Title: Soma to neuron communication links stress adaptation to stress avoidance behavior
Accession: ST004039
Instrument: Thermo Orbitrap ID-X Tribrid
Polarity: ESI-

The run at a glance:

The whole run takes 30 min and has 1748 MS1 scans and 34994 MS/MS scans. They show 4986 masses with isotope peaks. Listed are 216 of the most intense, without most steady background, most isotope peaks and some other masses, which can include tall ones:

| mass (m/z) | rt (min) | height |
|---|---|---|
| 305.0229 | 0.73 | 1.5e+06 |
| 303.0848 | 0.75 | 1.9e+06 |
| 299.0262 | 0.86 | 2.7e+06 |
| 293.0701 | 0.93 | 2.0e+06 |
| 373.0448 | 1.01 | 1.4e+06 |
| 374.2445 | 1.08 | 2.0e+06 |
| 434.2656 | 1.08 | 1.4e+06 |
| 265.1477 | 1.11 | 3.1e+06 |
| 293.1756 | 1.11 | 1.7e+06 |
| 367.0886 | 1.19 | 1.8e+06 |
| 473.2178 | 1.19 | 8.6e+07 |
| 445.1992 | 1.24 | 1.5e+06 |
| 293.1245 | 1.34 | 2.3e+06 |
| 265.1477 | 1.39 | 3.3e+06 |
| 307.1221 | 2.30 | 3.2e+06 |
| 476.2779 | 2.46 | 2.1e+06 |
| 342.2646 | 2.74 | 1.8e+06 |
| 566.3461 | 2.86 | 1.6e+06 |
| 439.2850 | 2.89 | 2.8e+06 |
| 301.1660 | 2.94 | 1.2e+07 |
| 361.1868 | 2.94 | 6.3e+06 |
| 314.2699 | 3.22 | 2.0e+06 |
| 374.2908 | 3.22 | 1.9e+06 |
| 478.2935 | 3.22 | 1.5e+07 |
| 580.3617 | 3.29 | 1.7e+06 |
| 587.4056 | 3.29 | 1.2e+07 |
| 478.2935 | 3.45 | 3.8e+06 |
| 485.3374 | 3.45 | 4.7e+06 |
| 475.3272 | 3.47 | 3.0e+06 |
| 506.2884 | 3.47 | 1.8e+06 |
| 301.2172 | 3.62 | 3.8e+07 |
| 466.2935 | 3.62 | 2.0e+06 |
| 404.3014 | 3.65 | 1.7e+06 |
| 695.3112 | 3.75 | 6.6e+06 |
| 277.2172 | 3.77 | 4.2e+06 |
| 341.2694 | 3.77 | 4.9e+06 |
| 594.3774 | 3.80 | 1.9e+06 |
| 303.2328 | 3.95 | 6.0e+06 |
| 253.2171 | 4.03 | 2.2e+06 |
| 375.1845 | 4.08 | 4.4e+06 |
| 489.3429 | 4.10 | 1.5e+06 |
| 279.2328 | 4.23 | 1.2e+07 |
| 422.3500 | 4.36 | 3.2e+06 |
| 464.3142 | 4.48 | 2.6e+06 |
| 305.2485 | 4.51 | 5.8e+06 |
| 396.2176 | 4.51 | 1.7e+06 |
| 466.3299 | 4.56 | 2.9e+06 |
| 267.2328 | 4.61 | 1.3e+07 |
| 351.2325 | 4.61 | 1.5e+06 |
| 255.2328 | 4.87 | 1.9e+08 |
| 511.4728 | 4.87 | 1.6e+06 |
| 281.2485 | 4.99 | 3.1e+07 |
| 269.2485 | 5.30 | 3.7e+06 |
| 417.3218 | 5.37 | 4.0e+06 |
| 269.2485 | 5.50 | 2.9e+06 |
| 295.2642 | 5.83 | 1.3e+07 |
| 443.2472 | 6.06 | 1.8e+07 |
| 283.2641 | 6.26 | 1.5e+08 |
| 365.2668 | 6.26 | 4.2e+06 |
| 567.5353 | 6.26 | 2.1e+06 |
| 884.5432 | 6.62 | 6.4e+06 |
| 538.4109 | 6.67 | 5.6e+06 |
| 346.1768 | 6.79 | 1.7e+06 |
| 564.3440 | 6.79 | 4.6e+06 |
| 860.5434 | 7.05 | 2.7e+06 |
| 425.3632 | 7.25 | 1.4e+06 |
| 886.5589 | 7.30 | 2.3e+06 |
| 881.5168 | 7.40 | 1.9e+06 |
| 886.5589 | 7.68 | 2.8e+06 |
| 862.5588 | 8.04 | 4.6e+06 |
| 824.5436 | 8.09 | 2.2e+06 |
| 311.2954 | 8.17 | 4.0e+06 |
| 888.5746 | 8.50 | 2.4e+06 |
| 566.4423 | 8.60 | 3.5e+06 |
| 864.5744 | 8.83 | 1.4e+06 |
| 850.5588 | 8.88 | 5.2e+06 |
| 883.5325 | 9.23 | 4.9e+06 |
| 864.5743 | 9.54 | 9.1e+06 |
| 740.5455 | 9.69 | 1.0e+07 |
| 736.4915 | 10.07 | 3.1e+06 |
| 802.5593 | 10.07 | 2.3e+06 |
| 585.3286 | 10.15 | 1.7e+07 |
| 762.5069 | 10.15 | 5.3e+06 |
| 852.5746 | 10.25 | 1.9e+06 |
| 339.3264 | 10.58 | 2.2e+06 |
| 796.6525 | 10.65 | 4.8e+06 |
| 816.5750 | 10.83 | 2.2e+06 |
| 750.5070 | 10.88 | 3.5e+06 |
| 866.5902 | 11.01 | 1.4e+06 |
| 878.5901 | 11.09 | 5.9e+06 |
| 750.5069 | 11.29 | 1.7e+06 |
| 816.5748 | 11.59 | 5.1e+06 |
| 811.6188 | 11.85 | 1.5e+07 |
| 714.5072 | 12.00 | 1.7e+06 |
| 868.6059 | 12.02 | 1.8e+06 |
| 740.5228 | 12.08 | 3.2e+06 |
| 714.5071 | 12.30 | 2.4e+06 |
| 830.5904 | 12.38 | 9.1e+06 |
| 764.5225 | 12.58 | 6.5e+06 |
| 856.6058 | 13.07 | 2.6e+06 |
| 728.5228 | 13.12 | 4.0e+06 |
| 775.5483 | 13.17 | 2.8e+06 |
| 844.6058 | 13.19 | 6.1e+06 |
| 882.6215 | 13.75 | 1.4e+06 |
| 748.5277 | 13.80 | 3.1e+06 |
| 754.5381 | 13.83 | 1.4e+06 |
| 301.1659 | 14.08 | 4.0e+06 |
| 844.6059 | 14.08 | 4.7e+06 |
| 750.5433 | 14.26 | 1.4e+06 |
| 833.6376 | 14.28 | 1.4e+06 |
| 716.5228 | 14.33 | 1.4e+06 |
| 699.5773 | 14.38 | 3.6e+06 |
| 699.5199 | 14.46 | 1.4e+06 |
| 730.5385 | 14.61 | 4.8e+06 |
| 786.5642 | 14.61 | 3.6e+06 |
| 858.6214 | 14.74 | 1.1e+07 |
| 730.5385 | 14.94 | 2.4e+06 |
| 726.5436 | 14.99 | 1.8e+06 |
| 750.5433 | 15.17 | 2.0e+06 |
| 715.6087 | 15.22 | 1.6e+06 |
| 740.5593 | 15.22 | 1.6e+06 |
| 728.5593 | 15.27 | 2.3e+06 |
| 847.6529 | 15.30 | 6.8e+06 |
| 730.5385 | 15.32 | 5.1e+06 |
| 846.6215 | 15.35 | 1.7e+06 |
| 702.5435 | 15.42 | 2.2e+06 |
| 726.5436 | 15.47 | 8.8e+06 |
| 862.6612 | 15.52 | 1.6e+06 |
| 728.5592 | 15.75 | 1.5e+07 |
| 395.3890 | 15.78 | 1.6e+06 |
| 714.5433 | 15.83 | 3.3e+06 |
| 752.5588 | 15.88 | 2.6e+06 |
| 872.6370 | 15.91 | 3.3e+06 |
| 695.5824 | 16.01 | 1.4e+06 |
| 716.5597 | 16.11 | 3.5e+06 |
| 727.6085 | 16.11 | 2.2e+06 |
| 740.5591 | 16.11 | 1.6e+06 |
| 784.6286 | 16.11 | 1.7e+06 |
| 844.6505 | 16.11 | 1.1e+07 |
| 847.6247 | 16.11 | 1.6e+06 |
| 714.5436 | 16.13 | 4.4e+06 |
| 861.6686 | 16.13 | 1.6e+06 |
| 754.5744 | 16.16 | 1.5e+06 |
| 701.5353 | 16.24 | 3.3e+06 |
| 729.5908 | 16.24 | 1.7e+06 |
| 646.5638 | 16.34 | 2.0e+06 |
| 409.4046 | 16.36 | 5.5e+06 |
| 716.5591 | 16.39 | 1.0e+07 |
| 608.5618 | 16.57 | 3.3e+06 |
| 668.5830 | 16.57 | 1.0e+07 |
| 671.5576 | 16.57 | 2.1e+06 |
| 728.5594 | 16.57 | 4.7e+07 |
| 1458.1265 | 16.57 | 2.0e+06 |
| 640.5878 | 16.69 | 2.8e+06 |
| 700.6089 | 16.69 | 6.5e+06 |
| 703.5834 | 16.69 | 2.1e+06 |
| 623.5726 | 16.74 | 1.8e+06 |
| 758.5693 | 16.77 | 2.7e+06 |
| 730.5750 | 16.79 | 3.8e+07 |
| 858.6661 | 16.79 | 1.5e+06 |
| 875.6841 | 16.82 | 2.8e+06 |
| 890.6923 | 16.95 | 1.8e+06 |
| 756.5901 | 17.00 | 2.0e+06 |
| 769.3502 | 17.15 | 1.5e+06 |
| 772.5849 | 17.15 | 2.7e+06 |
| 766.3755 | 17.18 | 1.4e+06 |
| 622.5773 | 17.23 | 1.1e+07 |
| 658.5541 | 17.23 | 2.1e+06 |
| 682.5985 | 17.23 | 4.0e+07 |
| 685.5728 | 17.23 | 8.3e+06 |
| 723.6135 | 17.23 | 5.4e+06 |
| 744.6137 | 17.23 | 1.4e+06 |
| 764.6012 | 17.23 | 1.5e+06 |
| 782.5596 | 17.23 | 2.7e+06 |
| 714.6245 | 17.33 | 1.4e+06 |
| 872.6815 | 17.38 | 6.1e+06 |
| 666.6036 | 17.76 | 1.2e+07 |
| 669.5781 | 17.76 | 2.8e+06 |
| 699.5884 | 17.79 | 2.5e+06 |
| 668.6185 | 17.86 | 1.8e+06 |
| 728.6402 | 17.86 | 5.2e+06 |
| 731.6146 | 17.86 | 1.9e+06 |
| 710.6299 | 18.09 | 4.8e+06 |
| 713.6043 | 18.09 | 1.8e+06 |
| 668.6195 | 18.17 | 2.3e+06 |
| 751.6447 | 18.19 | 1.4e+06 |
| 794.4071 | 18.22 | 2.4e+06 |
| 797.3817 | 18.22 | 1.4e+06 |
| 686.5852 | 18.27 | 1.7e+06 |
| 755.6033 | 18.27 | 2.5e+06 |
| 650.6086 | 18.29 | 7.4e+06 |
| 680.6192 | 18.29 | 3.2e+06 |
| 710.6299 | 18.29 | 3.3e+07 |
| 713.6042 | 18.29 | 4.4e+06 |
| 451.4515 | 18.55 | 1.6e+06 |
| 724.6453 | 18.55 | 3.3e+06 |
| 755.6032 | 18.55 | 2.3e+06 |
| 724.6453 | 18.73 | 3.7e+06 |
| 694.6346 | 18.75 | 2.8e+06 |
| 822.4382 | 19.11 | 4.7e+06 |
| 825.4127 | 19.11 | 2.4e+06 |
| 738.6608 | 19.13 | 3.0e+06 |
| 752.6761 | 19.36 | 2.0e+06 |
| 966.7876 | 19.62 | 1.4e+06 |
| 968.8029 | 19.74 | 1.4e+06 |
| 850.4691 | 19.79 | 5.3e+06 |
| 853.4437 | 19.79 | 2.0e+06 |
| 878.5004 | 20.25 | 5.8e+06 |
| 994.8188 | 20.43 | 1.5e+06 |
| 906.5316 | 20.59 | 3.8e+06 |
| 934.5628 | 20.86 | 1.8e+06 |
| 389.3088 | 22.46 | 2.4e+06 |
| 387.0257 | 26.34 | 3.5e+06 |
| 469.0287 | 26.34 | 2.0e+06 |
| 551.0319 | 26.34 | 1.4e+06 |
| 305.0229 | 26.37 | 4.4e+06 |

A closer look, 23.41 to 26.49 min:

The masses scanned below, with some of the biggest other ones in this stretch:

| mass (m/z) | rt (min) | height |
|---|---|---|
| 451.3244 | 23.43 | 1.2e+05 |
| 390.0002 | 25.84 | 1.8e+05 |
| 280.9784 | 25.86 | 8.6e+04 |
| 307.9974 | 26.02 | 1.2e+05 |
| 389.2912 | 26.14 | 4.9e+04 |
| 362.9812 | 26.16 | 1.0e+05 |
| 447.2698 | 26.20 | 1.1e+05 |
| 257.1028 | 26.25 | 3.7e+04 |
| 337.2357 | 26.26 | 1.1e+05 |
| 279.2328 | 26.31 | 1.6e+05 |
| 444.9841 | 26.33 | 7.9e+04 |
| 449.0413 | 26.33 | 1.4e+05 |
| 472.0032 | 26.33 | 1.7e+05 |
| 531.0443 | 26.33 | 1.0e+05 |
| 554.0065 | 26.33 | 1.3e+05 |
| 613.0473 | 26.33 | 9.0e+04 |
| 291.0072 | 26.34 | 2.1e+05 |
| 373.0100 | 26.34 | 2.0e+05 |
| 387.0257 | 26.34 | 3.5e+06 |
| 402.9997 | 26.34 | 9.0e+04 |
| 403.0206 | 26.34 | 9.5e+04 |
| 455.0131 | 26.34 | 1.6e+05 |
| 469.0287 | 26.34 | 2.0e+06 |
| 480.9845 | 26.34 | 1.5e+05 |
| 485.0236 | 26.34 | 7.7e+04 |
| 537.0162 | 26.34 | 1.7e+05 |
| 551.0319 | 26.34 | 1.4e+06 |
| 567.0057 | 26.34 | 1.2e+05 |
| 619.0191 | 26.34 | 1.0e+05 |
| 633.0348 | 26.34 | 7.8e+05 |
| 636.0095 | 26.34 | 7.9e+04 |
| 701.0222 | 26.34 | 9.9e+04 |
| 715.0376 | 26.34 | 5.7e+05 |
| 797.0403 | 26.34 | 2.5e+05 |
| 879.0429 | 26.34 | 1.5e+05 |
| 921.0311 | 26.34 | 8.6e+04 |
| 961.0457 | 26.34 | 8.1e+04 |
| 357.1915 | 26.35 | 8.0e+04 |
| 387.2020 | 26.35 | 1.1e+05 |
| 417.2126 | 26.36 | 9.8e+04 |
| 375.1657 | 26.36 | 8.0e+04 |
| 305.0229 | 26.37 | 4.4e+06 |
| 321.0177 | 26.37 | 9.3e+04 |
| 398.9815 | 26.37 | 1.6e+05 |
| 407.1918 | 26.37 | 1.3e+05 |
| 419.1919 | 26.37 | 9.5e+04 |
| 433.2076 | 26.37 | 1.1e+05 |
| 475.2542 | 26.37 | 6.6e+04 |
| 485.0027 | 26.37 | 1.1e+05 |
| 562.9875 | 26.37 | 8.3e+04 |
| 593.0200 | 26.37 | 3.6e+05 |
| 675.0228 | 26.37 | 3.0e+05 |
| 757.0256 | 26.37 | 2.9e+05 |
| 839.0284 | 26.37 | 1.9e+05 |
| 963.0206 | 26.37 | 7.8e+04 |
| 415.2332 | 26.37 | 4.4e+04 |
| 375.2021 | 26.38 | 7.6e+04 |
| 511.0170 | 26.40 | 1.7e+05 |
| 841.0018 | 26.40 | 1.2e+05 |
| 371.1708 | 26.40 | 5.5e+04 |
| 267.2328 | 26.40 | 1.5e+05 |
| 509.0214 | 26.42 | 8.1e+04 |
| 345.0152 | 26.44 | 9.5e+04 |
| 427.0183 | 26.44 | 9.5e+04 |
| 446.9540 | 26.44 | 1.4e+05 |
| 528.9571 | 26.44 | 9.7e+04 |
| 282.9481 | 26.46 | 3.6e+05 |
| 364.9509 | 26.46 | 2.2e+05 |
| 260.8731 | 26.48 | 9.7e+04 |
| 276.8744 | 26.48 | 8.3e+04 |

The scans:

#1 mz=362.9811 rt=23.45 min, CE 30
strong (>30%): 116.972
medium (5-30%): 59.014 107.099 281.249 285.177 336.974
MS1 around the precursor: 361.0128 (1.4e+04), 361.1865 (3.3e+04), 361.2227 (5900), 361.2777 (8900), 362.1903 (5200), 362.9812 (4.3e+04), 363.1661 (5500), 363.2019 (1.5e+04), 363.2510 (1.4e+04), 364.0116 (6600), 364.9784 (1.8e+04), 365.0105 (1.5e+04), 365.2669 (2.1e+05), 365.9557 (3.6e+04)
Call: Reads as salt cluster ion (C8H12O8ClNa4-).

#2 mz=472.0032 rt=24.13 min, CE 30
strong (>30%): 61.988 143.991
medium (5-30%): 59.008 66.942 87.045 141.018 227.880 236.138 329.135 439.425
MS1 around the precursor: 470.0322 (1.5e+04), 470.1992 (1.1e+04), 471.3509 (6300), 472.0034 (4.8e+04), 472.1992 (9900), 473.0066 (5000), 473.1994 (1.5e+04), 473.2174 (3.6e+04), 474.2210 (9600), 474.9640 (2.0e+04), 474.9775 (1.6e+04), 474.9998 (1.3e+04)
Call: Reads as salt cluster ion (C10H15NO13Na5-).

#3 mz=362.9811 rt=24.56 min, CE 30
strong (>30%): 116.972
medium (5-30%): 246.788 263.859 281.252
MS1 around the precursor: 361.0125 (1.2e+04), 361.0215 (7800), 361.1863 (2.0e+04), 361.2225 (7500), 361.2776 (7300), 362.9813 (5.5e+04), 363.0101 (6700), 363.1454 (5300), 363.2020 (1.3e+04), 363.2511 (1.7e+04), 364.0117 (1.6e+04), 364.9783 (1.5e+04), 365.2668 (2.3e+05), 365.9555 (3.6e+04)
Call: Reads as inorganic or metal-containing ion.

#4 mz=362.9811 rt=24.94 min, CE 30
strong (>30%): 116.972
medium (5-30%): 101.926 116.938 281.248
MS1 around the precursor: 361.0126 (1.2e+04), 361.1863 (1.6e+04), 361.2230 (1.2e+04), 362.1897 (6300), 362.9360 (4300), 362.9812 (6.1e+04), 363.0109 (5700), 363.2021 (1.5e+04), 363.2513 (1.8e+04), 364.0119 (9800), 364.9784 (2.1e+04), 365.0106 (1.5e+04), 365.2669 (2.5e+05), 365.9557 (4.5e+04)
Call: Reads as inorganic or metal-containing ion.

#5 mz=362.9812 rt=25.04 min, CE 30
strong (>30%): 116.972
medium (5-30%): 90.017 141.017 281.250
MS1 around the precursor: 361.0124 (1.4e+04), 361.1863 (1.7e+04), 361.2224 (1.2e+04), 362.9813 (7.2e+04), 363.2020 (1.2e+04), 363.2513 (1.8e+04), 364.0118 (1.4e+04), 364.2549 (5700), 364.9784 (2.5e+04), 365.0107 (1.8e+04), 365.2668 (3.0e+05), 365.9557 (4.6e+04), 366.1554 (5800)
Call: Reads as salt cluster ion (C8H12O8ClNa4-).

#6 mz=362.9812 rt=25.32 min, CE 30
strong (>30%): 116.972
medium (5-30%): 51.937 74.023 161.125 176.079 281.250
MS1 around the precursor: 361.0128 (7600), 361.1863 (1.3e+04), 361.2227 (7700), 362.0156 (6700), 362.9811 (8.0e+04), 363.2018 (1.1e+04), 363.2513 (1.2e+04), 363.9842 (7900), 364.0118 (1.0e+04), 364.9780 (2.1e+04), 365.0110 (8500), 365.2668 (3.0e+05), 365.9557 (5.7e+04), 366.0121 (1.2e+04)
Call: Reads as salt cluster ion (C8H12O8ClNa4-). This scan alone may not settle the call.

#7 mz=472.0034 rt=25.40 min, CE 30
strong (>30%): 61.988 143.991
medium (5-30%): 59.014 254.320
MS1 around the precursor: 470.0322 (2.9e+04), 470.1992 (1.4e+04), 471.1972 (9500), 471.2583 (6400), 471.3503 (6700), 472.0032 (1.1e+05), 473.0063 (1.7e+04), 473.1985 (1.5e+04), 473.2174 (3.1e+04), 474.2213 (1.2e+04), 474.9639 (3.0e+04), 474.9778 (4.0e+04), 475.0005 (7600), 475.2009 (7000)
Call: Reads as salt cluster ion (C10H15NO13Na5-).

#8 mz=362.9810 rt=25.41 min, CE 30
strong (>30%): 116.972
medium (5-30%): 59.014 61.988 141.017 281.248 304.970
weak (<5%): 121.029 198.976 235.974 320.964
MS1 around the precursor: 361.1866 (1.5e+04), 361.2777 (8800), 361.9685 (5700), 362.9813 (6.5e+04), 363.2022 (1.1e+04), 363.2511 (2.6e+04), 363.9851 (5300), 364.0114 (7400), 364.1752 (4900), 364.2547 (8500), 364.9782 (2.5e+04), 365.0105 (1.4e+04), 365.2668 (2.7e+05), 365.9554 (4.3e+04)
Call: Reads as salt cluster ion (C8H12O8ClNa4-).

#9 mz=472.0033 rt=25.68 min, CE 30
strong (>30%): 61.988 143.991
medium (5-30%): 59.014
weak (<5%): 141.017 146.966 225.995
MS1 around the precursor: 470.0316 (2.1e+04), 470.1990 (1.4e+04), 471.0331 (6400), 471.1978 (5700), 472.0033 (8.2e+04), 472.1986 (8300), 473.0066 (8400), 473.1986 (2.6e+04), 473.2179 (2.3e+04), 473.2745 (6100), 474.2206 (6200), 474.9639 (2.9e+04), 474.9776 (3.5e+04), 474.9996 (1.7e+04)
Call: Reads as salt cluster ion (C10H15NO13Na5-).

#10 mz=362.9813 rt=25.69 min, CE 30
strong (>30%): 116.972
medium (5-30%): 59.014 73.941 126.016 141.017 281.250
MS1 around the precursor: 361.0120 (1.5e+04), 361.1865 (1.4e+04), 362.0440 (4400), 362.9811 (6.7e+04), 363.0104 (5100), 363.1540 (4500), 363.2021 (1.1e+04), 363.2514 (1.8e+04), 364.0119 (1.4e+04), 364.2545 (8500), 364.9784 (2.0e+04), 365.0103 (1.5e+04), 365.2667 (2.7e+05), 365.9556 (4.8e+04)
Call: Reads as salt cluster ion (C8H12O8ClNa4-).

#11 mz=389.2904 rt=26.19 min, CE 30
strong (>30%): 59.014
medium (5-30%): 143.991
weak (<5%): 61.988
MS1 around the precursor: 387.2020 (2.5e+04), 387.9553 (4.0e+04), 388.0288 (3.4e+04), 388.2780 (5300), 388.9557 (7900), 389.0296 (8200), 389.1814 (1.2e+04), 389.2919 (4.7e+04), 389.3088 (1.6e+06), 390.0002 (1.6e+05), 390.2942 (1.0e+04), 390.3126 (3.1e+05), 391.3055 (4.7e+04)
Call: The ion is C21H41O6-.
Annotated peaks: 59.014 = C2H3O2-

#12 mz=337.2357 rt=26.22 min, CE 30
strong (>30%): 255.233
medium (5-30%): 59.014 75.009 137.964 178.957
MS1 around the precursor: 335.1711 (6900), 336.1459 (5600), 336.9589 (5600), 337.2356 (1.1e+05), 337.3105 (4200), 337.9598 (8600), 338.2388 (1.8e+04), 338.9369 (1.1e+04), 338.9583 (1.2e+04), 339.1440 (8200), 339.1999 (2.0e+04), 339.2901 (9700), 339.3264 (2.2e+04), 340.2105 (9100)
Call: The ion is C18H34NaO4-. This ion alone may not settle the call.
Annotated peaks: 59.014 = C2H3O2-; 75.009 = C2H3O3-; 255.233 = C16H31O2-

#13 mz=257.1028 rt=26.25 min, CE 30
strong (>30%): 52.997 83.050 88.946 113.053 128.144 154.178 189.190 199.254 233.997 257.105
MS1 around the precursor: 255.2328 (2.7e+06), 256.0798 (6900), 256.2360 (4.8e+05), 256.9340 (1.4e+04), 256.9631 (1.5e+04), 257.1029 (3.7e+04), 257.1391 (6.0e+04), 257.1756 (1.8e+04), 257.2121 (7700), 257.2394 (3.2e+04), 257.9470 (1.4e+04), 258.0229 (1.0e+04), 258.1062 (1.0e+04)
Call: Ion formula probably C12H17O6-. This scan alone may not settle the call. The spectrum may be mixed.

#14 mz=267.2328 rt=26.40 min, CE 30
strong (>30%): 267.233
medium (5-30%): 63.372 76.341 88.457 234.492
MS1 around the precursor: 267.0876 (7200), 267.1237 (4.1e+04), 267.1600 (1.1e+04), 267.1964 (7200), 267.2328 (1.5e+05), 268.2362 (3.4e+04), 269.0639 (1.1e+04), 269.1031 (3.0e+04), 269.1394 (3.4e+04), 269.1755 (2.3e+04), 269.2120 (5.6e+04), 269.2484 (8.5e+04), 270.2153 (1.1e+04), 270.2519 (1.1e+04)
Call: Ion formula probably C17H31O2-. This scan alone may not settle the call.

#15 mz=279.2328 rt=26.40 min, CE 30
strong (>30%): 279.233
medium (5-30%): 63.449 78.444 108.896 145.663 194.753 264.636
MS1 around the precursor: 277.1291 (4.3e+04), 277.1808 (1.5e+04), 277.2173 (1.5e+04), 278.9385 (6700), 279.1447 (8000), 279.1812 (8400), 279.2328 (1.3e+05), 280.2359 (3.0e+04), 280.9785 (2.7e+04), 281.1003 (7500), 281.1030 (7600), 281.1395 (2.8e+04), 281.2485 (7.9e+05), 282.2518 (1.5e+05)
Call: The ion is C18H31O2-. This scan alone may not settle the call.

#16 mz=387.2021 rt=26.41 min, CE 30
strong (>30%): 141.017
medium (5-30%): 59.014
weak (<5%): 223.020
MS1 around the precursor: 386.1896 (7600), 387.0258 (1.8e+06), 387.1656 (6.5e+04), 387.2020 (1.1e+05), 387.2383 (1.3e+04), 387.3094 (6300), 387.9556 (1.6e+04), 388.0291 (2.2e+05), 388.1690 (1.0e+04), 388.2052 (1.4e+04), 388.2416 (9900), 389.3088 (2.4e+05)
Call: Ion formula probably C19H31O8-. This scan alone may not settle the call. Much of the strong signal is not assigned to this ion. The spectrum may be mixed.

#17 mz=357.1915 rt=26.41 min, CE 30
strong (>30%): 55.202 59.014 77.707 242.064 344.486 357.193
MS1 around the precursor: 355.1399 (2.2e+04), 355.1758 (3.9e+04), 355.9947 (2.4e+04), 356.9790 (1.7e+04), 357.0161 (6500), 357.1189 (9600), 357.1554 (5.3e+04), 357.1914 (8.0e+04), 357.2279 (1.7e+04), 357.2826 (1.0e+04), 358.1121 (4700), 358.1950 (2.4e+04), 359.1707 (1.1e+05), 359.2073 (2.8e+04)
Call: The ion is C18H29O7-. This scan alone may not settle the call. Much of the strong signal is not assigned to this ion. The spectrum may be mixed.

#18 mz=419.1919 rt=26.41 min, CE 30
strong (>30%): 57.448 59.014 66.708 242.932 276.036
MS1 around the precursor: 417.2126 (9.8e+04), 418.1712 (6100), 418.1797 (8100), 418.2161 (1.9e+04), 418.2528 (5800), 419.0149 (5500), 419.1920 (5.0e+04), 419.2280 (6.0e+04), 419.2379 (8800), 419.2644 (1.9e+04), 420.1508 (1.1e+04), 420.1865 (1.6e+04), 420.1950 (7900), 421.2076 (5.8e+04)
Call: Ion formula probably C19H31O10-. Much of the strong signal is not assigned to this ion. The spectrum may be mixed.

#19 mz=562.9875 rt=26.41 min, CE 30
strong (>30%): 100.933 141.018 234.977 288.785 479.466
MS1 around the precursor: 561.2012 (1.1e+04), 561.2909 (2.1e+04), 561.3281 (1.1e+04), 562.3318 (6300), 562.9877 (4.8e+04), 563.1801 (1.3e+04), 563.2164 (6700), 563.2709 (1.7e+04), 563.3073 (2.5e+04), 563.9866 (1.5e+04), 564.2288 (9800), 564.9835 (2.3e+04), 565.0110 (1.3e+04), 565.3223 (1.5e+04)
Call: Reads as inorganic or metal-containing ion. This scan alone may not settle the call. The spectrum may be mixed.

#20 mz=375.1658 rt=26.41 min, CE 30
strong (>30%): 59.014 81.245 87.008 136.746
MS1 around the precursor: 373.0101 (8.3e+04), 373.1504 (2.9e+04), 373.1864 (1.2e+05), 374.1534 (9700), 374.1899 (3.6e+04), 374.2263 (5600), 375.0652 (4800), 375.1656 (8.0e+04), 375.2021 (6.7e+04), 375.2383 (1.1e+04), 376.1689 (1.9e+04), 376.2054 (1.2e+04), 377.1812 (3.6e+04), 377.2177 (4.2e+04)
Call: Ion formula probably C17H27O9-. The spectrum may be mixed.
Annotated peaks: 59.014 = C2H3O2-; 87.008 = C3H3O3-

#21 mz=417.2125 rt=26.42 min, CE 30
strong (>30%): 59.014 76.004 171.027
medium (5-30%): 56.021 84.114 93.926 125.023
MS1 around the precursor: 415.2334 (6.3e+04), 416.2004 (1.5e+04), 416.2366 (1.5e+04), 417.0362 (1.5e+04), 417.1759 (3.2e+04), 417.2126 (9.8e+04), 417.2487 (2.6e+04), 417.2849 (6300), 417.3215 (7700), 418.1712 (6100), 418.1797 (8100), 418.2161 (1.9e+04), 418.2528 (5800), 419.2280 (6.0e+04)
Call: Ion formula probably C20H33O9-. This scan alone may not settle the call. Much of the strong signal is not assigned to this ion.

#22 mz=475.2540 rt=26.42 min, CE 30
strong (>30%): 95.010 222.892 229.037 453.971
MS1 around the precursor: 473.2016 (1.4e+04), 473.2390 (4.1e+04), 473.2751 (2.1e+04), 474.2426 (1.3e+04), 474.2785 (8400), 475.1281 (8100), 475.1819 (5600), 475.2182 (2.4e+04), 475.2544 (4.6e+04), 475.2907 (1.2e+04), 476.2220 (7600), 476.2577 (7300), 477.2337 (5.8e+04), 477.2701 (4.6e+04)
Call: Ion formula probably C23H39O10-. This ion alone may not settle the call. Much of the strong signal is not assigned to this ion. The spectrum may be mixed.

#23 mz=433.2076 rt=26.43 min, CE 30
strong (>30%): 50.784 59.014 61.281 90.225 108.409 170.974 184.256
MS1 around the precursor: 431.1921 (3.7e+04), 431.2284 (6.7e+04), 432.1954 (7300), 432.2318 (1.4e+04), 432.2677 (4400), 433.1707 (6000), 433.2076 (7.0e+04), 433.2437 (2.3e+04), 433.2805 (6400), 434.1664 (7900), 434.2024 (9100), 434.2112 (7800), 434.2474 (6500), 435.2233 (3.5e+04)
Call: Ion formula probably C20H33O10-. This scan alone may not settle the call. Much of the strong signal is not assigned to this ion.

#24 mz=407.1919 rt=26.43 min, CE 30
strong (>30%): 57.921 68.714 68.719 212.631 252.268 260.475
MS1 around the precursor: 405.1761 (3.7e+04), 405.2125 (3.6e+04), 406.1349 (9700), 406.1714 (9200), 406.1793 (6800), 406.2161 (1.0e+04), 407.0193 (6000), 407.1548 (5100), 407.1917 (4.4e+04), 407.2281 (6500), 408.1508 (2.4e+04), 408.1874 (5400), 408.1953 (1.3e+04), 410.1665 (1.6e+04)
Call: Ion formula probably C18H31O10-. This scan alone may not settle the call. Much of the strong signal is not assigned to this ion.

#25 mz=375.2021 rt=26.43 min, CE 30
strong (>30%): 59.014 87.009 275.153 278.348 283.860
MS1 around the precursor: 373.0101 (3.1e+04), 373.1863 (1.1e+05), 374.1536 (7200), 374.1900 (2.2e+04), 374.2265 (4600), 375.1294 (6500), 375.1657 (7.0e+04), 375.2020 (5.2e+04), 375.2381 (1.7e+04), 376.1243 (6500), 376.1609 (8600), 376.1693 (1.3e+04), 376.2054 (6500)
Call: Ion formula probably C18H31O8-. The spectrum may be mixed.
Annotated peaks: 59.014 = C2H3O2-; 87.009 = C3H3O3-

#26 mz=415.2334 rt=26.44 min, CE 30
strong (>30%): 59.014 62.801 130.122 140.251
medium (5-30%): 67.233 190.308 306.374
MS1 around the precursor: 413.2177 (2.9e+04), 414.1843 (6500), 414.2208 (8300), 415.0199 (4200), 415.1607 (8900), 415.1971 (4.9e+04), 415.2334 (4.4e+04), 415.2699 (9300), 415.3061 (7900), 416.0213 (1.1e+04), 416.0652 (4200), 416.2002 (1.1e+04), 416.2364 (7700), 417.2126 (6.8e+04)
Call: Ion formula probably C21H35O8-. This scan alone may not settle the call. Much of the strong signal is not assigned to this ion. The spectrum may be mixed.

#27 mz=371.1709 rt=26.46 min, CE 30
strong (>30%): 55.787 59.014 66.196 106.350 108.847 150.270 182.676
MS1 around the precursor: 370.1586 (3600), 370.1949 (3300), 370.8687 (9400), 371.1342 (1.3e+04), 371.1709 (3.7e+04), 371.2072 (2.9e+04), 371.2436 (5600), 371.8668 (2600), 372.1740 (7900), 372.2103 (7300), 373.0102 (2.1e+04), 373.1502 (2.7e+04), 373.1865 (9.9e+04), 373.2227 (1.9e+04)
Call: The ion is C18H27O8-. This scan alone may not settle the call. Much of the strong signal is not assigned to this ion. The spectrum may be mixed.

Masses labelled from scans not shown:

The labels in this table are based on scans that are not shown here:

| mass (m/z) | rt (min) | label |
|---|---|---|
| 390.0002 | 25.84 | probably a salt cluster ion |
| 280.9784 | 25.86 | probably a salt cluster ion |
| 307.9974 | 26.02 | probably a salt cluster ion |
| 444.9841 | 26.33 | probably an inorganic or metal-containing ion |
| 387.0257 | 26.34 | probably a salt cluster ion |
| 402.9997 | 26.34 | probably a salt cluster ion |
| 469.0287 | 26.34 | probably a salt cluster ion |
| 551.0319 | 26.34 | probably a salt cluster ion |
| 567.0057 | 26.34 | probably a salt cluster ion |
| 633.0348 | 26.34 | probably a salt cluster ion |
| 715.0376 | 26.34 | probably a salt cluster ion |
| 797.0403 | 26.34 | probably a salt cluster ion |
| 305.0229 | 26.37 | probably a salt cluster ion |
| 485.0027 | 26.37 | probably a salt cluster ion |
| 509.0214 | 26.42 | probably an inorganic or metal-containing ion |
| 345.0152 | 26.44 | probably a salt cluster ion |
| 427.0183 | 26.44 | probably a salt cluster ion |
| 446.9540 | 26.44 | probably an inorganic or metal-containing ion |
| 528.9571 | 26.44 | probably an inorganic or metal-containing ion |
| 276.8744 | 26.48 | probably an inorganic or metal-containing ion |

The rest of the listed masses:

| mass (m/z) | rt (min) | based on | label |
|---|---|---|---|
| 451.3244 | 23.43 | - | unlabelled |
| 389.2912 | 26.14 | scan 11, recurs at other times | C21H41O6- (perhaps background, or a peak's tail) |
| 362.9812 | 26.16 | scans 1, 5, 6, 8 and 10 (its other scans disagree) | probably a salt cluster ion |
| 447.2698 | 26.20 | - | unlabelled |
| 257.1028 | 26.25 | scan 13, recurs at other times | tentatively C12H17O6- (the spectrum may be mixed) (perhaps background, or a peak's tail) |
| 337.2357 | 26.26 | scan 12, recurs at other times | probably C18H34NaO4- (perhaps background, or a peak's tail) |
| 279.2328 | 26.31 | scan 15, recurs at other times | probably C18H31O2- (perhaps background, or a peak's tail) |
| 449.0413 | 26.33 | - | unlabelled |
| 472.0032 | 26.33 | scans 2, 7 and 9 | probably a salt cluster ion |
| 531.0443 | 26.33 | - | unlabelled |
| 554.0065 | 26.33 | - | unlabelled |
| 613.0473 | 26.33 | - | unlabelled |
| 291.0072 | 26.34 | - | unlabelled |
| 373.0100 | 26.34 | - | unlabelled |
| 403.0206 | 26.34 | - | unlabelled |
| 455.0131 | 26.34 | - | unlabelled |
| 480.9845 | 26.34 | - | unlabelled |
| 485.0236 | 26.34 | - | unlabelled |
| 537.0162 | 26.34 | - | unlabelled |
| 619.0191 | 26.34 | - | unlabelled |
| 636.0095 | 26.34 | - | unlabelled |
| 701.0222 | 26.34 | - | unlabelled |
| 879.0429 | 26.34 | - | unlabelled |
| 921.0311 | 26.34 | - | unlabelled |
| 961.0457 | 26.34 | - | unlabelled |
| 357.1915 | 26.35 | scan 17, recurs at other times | probably C18H29O7- (the spectrum may be mixed) (perhaps background, or a peak's tail) |
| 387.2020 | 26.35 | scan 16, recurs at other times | tentatively C19H31O8- (the spectrum may be mixed) (perhaps background, or a peak's tail) |
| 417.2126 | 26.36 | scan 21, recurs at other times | tentatively C20H33O9- (the spectrum may be mixed) (perhaps background, or a peak's tail) |
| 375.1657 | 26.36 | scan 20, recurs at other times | tentatively C17H27O9- (the spectrum may be mixed) (perhaps background, or a peak's tail) |
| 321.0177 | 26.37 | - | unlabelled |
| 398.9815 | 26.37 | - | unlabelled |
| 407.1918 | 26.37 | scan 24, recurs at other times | tentatively C18H31O10- (the spectrum may be mixed) (perhaps background, or a peak's tail) |
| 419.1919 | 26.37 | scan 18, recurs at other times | tentatively C19H31O10- (the spectrum may be mixed) (perhaps background, or a peak's tail) |
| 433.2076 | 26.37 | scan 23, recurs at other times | tentatively C20H33O10- (the spectrum may be mixed) (perhaps background, or a peak's tail) |
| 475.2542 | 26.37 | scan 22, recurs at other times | tentatively C23H39O10- (the spectrum may be mixed) (perhaps background, or a peak's tail) |
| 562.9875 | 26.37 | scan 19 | probably an inorganic or metal-containing ion |
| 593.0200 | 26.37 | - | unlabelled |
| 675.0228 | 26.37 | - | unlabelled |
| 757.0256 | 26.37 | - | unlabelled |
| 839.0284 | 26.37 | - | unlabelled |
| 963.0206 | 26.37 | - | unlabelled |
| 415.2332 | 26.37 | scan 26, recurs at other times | tentatively C21H35O8- (the spectrum may be mixed) (perhaps background, or a peak's tail) |
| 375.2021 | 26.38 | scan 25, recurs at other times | tentatively C18H31O8- (the spectrum may be mixed) (perhaps background, or a peak's tail) |
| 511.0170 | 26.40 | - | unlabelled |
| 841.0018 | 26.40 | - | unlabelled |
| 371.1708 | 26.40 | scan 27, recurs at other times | probably C18H27O8- (the spectrum may be mixed) (perhaps background, or a peak's tail) |
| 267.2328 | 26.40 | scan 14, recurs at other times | tentatively C17H31O2- (perhaps background, or a peak's tail) |
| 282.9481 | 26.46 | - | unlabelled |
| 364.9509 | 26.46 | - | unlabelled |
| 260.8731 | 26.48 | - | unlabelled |